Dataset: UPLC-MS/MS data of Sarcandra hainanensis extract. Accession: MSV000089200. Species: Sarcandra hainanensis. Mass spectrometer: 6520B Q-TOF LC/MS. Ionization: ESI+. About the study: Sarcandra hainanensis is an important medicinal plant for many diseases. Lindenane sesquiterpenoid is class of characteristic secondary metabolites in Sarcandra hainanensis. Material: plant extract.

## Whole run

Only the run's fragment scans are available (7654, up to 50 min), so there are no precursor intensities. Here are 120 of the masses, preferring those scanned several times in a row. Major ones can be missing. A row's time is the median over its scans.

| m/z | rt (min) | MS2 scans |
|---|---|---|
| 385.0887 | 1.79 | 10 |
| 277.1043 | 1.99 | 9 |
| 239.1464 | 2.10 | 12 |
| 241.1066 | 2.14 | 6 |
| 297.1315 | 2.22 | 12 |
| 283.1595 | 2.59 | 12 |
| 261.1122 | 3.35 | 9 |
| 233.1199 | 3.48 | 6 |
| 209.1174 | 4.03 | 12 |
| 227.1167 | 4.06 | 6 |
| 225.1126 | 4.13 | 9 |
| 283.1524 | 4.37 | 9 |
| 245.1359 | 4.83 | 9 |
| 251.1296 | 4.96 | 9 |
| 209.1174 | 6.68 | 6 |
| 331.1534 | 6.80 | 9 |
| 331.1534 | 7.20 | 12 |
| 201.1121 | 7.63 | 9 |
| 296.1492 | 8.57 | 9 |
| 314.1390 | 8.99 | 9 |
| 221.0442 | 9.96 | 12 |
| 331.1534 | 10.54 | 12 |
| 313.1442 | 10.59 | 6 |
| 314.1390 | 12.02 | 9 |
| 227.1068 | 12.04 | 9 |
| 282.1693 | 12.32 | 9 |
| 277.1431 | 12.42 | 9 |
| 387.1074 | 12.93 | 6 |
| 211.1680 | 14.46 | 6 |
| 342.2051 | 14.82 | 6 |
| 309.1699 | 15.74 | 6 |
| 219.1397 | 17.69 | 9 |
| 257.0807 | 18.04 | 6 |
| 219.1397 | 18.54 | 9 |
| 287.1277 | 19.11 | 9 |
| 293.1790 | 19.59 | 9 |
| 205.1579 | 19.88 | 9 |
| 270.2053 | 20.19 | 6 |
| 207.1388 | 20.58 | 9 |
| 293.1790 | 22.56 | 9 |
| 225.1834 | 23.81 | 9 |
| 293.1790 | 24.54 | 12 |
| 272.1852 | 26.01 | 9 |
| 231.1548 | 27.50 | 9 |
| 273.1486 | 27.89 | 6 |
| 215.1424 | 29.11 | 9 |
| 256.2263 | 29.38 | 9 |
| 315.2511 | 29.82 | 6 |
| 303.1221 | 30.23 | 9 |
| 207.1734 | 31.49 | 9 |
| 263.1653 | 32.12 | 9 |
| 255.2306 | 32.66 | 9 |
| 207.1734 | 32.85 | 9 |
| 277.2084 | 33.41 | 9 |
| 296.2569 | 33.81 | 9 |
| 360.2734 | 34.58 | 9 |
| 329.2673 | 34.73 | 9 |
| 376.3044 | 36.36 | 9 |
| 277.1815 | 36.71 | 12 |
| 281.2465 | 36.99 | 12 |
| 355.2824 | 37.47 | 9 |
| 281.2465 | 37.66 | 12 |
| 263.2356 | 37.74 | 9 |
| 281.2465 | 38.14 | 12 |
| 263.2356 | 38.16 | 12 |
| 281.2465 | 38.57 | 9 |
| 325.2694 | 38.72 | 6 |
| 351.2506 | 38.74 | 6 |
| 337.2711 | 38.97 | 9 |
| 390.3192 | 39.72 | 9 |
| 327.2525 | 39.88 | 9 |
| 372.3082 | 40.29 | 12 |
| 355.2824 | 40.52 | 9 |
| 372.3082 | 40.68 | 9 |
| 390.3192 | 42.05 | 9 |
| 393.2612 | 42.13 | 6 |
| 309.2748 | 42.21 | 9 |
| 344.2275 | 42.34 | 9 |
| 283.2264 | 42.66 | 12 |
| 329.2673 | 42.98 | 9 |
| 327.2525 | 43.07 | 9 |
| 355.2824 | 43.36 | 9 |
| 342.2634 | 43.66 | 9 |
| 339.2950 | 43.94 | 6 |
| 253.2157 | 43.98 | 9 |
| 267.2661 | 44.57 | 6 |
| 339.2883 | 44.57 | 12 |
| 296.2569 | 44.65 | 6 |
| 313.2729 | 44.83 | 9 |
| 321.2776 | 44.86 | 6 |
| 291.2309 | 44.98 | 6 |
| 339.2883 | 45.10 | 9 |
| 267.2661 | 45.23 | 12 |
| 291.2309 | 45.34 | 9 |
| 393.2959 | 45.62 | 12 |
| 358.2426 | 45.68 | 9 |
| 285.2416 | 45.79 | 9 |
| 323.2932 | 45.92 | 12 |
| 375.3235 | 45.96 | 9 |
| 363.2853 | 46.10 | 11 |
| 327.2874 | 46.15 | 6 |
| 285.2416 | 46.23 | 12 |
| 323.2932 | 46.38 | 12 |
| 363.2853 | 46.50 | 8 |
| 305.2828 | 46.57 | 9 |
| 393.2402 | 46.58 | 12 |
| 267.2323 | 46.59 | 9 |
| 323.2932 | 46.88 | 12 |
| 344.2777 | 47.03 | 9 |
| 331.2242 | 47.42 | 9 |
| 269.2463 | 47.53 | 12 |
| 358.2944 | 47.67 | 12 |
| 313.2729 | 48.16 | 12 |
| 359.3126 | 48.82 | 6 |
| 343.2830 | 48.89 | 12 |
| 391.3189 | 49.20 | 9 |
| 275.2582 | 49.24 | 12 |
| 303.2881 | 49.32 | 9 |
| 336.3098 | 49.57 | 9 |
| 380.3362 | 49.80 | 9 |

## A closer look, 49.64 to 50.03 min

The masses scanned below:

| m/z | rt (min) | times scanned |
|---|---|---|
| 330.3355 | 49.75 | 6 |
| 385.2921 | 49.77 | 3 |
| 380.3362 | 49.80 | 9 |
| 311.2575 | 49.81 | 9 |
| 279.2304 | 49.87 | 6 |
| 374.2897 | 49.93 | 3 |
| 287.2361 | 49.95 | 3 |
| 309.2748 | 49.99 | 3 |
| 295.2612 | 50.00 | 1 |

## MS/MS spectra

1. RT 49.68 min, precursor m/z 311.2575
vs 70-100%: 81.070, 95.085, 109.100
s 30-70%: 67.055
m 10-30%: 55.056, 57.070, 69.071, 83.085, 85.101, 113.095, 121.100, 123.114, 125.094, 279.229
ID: Ion formula C19H35O3+; adduct and structure open. Confidence 1.00. Likely class: Fatty Acyls.
Peak formulas, by exact mass:
  279.229 C18H31O2+ (CH4O lost)
  113.095 C7H13O+ (C12H22O2 lost)
  109.100 C8H13+
  95.085 C7H11+
  85.101 C6H13+
  83.085 C6H11+
  81.070 C6H9+
  69.071 C5H9+
  67.055 C5H7+
  57.070 C4H9+

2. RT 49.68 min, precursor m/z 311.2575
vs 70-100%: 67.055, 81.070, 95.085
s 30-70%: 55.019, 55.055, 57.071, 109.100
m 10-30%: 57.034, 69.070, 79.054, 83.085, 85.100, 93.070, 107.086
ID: Ion formula C19H35O3+; adduct and structure open. Confidence 1.00.
Peak formulas, by exact mass:
  109.100 C8H13+
  107.086 C8H11+
  95.085 C7H11+
  93.070 C7H9+
  85.100 C6H13+
  83.085 C6H11+
  81.070 C6H9+
  79.054 C6H7+
  69.070 C5H9+
  67.055 C5H7+
  57.071 C4H9+
  57.034 C3H5O+
  55.055 C4H7+
  55.019 C3H3O+

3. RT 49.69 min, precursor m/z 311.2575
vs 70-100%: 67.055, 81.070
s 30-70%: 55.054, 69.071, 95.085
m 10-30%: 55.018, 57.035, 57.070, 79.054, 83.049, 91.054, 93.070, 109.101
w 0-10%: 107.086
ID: Ion formula C19H35O3+; adduct and structure open. Confidence 1.00.
Peak formulas, by exact mass:
  109.101 C8H13+
  107.086 C8H11+
  95.085 C7H11+
  93.070 C7H9+
  91.054 C7H7+
  83.049 C5H7O+
  81.070 C6H9+
  79.054 C6H7+
  69.071 C5H9+
  67.055 C5H7+
  57.070 C4H9+
  55.054 C4H7+
  55.018 C3H3O+

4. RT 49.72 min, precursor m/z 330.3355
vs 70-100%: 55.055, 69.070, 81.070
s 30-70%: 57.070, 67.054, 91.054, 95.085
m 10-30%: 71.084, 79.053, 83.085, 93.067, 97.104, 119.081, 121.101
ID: Best ion formula, uncertain: C20H44NO2+. Confidence 0.63.
Peak formulas, by exact mass:
  95.085 C7H11+
  83.085 C6H11+
  81.070 C6H9+
  79.053 C6H7+
  71.084 C5H11+
  69.070 C5H9+
  67.054 C5H7+
  57.070 C4H9+
  55.055 C4H7+

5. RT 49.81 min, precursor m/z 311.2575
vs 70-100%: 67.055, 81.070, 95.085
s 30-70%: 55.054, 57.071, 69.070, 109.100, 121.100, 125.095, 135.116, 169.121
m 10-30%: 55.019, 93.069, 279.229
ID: Ion formula C19H35O3+; adduct and structure open. Confidence 1.00. Likely class: Fatty Acyls.
Peak formulas, by exact mass:
  279.229 C18H31O2+ (CH4O lost)
  169.121 C10H17O2+ (C9H18O lost)
  135.116 C10H15+ (C9H20O3 lost)
  125.095 C8H13O+ (C11H22O2 lost)
  109.100 C8H13+
  95.085 C7H11+
  93.069 C7H9+
  81.070 C6H9+
  69.070 C5H9+
  67.055 C5H7+
  57.071 C4H9+
  55.054 C4H7+
  55.019 C3H3O+

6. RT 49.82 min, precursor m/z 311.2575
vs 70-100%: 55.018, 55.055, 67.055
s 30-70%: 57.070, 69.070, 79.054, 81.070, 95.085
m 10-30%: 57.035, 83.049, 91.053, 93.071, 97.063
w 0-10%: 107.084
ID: Ion formula C19H35O3+; adduct and structure open. Confidence 1.00.
Peak formulas, by exact mass:
  107.084 C8H11+
  97.063 C6H9O+
  95.085 C7H11+
  93.071 C7H9+
  91.053 C7H7+
  83.049 C5H7O+
  81.070 C6H9+
  79.054 C6H7+
  69.070 C5H9+
  67.055 C5H7+
  57.070 C4H9+
  55.055 C4H7+
  55.018 C3H3O+

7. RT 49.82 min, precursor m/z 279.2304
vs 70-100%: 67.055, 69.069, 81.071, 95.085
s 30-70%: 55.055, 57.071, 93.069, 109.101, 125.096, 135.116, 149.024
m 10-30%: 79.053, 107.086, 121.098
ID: Ion formula C18H31O2+; adduct and structure open. Confidence 1.00. Likely class: Fatty Acyls.
Peak formulas, by exact mass:
  135.116 C10H15+ (C8H16O2 lost)
  125.096 C8H13O+ (C10H18O lost)
  109.101 C8H13+ (C10H18O2 lost)
  107.086 C8H11+ (C10H20O2 lost)
  95.085 C7H11+ (C11H20O2 lost)
  93.069 C7H9+ (C11H22O2 lost)
  81.071 C6H9+ (C12H22O2 lost)
  79.053 C6H7+
  69.069 C5H9+
  67.055 C5H7+
  57.071 C4H9+
  55.055 C4H7+

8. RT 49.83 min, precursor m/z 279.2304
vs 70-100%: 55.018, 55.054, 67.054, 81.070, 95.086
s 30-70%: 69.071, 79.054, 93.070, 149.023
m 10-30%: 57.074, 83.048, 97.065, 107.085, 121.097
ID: Ion formula C18H31O2+; adduct and structure open. Confidence 1.00.
Peak formulas, by exact mass:
  107.085 C8H11+ (C10H20O2 lost)
  97.065 C6H9O+ (C12H22O lost)
  95.086 C7H11+ (C11H20O2 lost)
  93.070 C7H9+ (C11H22O2 lost)
  83.048 C5H7O+ (C13H24O lost)
  81.070 C6H9+ (C12H22O2 lost)
  79.054 C6H7+
  69.071 C5H9+
  67.054 C5H7+
  55.054 C4H7+
  55.018 C3H3O+

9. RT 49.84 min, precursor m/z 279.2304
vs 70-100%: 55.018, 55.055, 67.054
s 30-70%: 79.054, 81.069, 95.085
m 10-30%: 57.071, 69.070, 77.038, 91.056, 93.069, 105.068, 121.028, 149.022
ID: Ion formula C18H31O2+; adduct and structure open. Confidence 1.00.
Peak formulas, by exact mass:
  95.085 C7H11+ (C11H20O2 lost)
  93.069 C7H9+ (C11H22O2 lost)
  81.069 C6H9+ (C12H22O2 lost)
  79.054 C6H7+
  77.038 C6H5+
  69.070 C5H9+
  67.054 C5H7+
  57.071 C4H9+
  55.055 C4H7+
  55.018 C3H3O+

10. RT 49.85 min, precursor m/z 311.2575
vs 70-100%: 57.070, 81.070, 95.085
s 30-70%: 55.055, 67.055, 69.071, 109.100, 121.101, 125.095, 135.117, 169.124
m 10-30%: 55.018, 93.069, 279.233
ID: Ion formula C19H35O3+; adduct and structure open. Confidence 1.00. Likely class: Fatty Acyls.
Peak formulas, by exact mass:
  279.233 C18H31O2+ (CH4O lost)
  135.117 C10H15+ (C9H20O3 lost)
  125.095 C8H13O+ (C11H22O2 lost)
  109.100 C8H13+
  95.085 C7H11+
  93.069 C7H9+
  81.070 C6H9+
  69.071 C5H9+
  67.055 C5H7+
  57.070 C4H9+
  55.055 C4H7+
  55.018 C3H3O+

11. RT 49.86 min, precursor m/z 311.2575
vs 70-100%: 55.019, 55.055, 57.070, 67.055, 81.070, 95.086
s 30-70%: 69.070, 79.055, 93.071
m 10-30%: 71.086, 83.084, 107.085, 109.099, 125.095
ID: Ion formula C19H35O3+; adduct and structure open. Confidence 1.00. Likely class: Glycerolipids.
Peak formulas, by exact mass:
  125.095 C8H13O+ (C11H22O2 lost)
  109.099 C8H13+
  107.085 C8H11+
  95.086 C7H11+
  93.071 C7H9+
  83.084 C6H11+
  81.070 C6H9+
  79.055 C6H7+
  71.086 C5H11+
  69.070 C5H9+
  67.055 C5H7+
  57.070 C4H9+
  55.055 C4H7+
  55.019 C3H3O+

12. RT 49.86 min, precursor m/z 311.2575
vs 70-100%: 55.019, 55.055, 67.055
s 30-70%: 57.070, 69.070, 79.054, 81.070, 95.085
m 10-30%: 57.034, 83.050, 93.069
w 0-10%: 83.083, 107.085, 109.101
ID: Ion formula C19H35O3+; adduct and structure open. Confidence 1.00.
Peak formulas, by exact mass:
  109.101 C8H13+
  107.085 C8H11+
  95.085 C7H11+
  93.069 C7H9+
  83.050 C5H7O+
  81.070 C6H9+
  79.054 C6H7+
  69.070 C5H9+
  67.055 C5H7+
  57.070 C4H9+
  57.034 C3H5O+
  55.055 C4H7+
  55.019 C3H3O+

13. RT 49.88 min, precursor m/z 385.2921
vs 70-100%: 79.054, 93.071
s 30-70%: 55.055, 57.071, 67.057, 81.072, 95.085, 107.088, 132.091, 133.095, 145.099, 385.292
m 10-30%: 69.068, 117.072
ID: Ion formula C20H42NaO5+; adduct and structure open. This ion alone may not settle the call.

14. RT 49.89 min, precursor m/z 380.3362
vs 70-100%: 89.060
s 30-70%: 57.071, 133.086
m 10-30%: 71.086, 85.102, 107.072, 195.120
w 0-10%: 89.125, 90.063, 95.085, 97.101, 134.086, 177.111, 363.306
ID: [M+NH4]+ of C20H42O5; probably 3,6,9,12-Tetraoxatetracosan-1-ol, CCCCCCCCCCCCOCCOCCOCCOCCO or a near isomer. Confidence 0.79. Likely class: Organooxygen compounds.
Peak formulas, by exact mass:
  363.306 C20H43O5+ (NH3 lost)
  195.120 C8H19O5+ (C12H27N lost)
  97.101 C7H13+
  95.085 C7H11+
  85.102 C6H13+
  71.086 C5H11+
  57.071 C4H9+

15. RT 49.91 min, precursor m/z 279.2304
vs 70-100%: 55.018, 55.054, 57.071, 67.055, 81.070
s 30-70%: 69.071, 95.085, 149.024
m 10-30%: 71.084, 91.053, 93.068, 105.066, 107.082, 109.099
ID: Ion formula C18H31O2+; adduct and structure open. Confidence 1.00.
Peak formulas, by exact mass:
  109.099 C8H13+ (C10H18O2 lost)
  95.085 C7H11+ (C11H20O2 lost)
  93.068 C7H9+ (C11H22O2 lost)
  91.053 C7H7+ (C11H24O2 lost)
  81.070 C6H9+ (C12H22O2 lost)
  71.084 C5H11+
  69.071 C5H9+
  67.055 C5H7+
  57.071 C4H9+
  55.054 C4H7+
  55.018 C3H3O+

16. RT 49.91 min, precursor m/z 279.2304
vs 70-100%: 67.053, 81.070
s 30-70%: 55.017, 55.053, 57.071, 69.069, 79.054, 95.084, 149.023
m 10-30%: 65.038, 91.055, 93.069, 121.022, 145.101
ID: Ion formula C18H31O2+; adduct and structure open. Confidence 1.00.
Peak formulas, by exact mass:
  95.084 C7H11+ (C11H20O2 lost)
  93.069 C7H9+ (C11H22O2 lost)
  91.055 C7H7+ (C11H24O2 lost)
  81.070 C6H9+ (C12H22O2 lost)
  79.054 C6H7+
  69.069 C5H9+
  67.053 C5H7+
  65.038 C5H5+
  55.053 C4H7+
  55.017 C3H3O+

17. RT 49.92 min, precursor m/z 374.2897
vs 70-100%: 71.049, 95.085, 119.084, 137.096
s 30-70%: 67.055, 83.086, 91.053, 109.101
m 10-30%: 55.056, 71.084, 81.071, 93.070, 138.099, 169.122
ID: Ion formula C20H40NO5+; adduct and structure open. Confidence 0.98.
Peak formulas, by exact mass:
  169.122 C10H17O2+
  137.096 C9H13O+
  119.084 C9H11+
  109.101 C8H13+
  95.085 C7H11+
  93.070 C7H9+
  91.053 C7H7+
  83.086 C6H11+
  81.071 C6H9+
  71.049 C4H7O+
  67.055 C5H7+

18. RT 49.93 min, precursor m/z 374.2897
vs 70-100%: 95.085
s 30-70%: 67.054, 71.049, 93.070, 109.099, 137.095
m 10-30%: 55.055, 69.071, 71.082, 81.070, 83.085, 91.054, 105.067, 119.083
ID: Ion formula C20H40NO5+; adduct and structure open. Confidence 0.98.
Peak formulas, by exact mass:
  137.095 C9H13O+
  109.099 C8H13+
  95.085 C7H11+
  93.070 C7H9+
  91.054 C7H7+
  83.085 C6H11+
  81.070 C6H9+
  71.049 C4H7O+
  69.071 C5H9+
  67.054 C5H7+
  55.055 C4H7+

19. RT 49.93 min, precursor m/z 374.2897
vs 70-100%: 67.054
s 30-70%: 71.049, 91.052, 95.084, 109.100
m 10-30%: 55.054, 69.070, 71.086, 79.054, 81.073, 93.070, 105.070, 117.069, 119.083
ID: Ion formula C20H40NO5+; adduct and structure open. Confidence 0.98.
Peak formulas, by exact mass:
  117.069 C9H9+
  109.100 C8H13+
  105.070 C8H9+
  95.084 C7H11+
  93.070 C7H9+
  79.054 C6H7+
  71.086 C5H11+
  71.049 C4H7O+
  69.070 C5H9+
  67.054 C5H7+
  55.054 C4H7+

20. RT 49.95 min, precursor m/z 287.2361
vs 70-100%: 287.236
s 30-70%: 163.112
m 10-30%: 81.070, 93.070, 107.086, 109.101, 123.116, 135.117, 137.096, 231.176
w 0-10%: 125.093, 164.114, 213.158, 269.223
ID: C20H31O+; most likely C20H30O as [M+H]+. No structure assigned. Confidence 0.94. Likely class: Prenol lipids.
Peak formulas, by exact mass:
  287.236 precursor
  269.223 C20H29+ (H2O lost)
  163.112 C11H15O+ (C9H16 lost)
  137.096 C9H13O+ (C11H18 lost)
  135.117 C10H15+ (C10H16O lost)
  123.116 C9H15+ (C11H16O lost)
  109.101 C8H13+ (C12H18O lost)
  107.086 C8H11+ (C12H20O lost)
  93.070 C7H9+ (C13H22O lost)
  81.070 C6H9+

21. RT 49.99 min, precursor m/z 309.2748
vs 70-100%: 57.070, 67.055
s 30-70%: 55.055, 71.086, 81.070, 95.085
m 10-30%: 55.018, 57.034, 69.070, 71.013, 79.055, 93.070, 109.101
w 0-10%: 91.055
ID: Best ion formula, uncertain: C20H37O2+. This scan alone may not settle the call. Confidence 0.75.
Peak formulas, by exact mass:
  109.101 C8H13+
  95.085 C7H11+
  93.070 C7H9+
  91.055 C7H7+
  81.070 C6H9+
  79.055 C6H7+
  71.086 C5H11+
  71.013 C3H3O2+
  69.070 C5H9+
  67.055 C5H7+
  57.070 C4H9+
  57.034 C3H5O+
  55.055 C4H7+
  55.018 C3H3O+

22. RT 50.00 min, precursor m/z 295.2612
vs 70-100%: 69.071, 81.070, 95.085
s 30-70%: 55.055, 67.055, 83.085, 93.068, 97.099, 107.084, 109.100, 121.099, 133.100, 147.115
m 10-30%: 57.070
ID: Tentatively the lipid FA 18:1;O methyl ester (C19H36O3, [M+H-H2O]+). Confidence 0.65.
Peak formulas, by exact mass:
  147.115 C11H15+
  109.100 C8H13+ (C11H22O2 lost)
  107.084 C8H11+ (C11H24O2 lost)
  97.099 C7H13+ (C12H22O2 lost)
  95.085 C7H11+
  93.068 C7H9+
  83.085 C6H11+
  81.070 C6H9+
  69.071 C5H9+
  67.055 C5H7+
  57.070 C4H9+
  55.055 C4H7+

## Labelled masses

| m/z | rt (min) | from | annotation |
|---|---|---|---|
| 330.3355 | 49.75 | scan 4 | tentatively C20H44NO2+ |
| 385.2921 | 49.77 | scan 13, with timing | probably [M+Na]+ of the molecule that gives 380.3362 (likely 3,6,9,12-Tetraoxatetracosan-1-ol or an isomer), usually a lab contaminant |
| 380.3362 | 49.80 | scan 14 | likely 3,6,9,12-Tetraoxatetracosan-1-ol or an isomer, C20H42O5 [M+NH4]+, usually a lab contaminant |
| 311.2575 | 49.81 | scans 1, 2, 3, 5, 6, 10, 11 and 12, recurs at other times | C19H35O3+ (perhaps background, or a peak's tail) |
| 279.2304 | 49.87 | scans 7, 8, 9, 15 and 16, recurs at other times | C18H31O2+ (perhaps background, or a peak's tail) |
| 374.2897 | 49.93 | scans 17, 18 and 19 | C20H40NO5+ |
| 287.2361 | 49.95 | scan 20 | probably C20H30O [M+H]+ |
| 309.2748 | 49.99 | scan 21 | tentatively C20H37O2+ |
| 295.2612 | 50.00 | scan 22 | tentatively FA 18:1;O methyl ester, C19H36O3 [M+H-H2O]+ |

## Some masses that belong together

- At 49.80 min, 2 masses probably come from one molecule, likely 3,6,9,12-Tetraoxatetracosan-1-ol or an isomer (C20H42O5), usually a lab contaminant: 380.3362 [M+NH4]+ and 385.2921 [M+Na]+.